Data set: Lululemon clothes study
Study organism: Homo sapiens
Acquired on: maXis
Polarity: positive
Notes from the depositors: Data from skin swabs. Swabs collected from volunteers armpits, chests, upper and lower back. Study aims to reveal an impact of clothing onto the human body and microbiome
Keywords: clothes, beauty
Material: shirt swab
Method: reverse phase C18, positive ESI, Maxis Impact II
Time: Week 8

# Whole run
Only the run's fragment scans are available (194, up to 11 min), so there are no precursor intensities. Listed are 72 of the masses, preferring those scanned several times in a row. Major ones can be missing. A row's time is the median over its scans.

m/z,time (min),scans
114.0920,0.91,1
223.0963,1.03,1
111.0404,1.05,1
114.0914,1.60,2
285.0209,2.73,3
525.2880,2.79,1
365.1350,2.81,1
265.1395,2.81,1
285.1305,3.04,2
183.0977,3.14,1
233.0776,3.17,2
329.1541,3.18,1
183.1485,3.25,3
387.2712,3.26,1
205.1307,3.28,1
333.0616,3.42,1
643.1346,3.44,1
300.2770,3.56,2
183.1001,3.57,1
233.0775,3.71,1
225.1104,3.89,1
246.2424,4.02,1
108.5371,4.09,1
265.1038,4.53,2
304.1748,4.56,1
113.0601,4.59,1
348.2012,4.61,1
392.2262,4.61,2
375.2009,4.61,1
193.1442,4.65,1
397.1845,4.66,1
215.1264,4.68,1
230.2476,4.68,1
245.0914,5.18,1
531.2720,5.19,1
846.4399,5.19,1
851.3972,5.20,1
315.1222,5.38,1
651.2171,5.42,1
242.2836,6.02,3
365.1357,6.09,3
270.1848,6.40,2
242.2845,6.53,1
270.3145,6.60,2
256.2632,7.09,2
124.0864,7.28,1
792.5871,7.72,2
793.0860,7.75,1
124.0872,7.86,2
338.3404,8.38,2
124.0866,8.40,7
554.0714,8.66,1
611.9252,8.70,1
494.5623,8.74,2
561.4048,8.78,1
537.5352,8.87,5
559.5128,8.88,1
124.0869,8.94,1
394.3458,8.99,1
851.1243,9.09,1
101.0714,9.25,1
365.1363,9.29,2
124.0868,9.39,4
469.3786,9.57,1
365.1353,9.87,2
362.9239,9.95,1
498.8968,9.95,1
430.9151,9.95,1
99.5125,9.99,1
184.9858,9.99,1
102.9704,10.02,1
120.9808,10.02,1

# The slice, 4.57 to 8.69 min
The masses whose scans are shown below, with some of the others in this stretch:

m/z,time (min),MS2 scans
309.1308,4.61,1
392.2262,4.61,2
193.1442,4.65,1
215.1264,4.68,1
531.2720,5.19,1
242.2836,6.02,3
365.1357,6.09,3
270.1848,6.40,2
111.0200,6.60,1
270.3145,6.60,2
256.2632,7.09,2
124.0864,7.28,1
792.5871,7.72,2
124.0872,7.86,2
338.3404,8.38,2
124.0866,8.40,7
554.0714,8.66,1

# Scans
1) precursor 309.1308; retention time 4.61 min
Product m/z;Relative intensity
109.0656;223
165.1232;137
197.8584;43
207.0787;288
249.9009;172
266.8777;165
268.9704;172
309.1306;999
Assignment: Ion C14H22NaO6+, likely [M+Na]+ of C14H22O6; structure open. Another ion of the same compound would help confirm this.
Assigned peaks:
- m/z 309.1306 precursor
- m/z 165.1232 C9H18NaO+
- m/z 109.0656 C7H9O+

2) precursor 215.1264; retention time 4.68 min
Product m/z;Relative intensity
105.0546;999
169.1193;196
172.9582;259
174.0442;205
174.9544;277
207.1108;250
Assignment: Formula candidates: C11H19O4+, score 0.09. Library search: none.

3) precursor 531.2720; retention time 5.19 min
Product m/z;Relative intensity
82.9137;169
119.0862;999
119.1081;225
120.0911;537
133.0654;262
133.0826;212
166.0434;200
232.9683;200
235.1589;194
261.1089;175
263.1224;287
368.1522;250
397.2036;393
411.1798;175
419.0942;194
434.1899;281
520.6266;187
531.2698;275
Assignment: Small ions: 119.1081 C6H15O2+. No formula scored well. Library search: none.

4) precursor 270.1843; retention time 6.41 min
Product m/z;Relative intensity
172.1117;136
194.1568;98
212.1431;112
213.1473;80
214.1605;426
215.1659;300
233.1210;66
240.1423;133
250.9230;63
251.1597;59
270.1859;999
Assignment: Ion C18H24NO+, likely [M+H]+ of C18H23NO; structure open.
Assigned peaks:
- m/z 270.1859 precursor
- m/z 214.1605 C15H20N+ (loss of C3H4O)
- m/z 212.1431 C15H18N+ (loss of C3H6O)
- m/z 172.1117 C12H14N+ (loss of C6H10O)

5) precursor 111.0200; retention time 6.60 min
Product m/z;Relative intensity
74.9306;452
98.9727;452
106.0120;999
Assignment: Best ion formula, uncertain: C2H8O3P+. A better scan would help confirm this. Much of the strong signal is not assigned to this ion.

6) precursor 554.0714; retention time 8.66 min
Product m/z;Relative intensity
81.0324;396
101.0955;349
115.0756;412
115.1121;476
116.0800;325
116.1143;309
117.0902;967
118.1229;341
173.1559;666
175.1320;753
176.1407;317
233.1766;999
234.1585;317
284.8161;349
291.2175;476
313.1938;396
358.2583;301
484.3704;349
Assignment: Small ions: 118.1229 C6H16NO+. No formula scored well. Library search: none.

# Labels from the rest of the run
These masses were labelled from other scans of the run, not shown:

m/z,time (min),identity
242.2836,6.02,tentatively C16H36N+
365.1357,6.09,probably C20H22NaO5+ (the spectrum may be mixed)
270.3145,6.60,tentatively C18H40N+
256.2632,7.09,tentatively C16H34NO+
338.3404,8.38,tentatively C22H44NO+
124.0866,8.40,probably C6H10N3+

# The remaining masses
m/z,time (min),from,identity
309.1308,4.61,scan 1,probably C14H22O6 [M+Na]+
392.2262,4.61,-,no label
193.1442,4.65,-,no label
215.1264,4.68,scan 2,no label
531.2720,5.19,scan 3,no label
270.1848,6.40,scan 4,probably C18H23NO [M+H]+
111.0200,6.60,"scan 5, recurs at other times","tentatively C2H8O3P+ (the spectrum may be mixed) (perhaps background, or a peak's tail)"
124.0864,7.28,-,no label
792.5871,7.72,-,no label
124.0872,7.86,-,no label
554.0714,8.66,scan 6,no label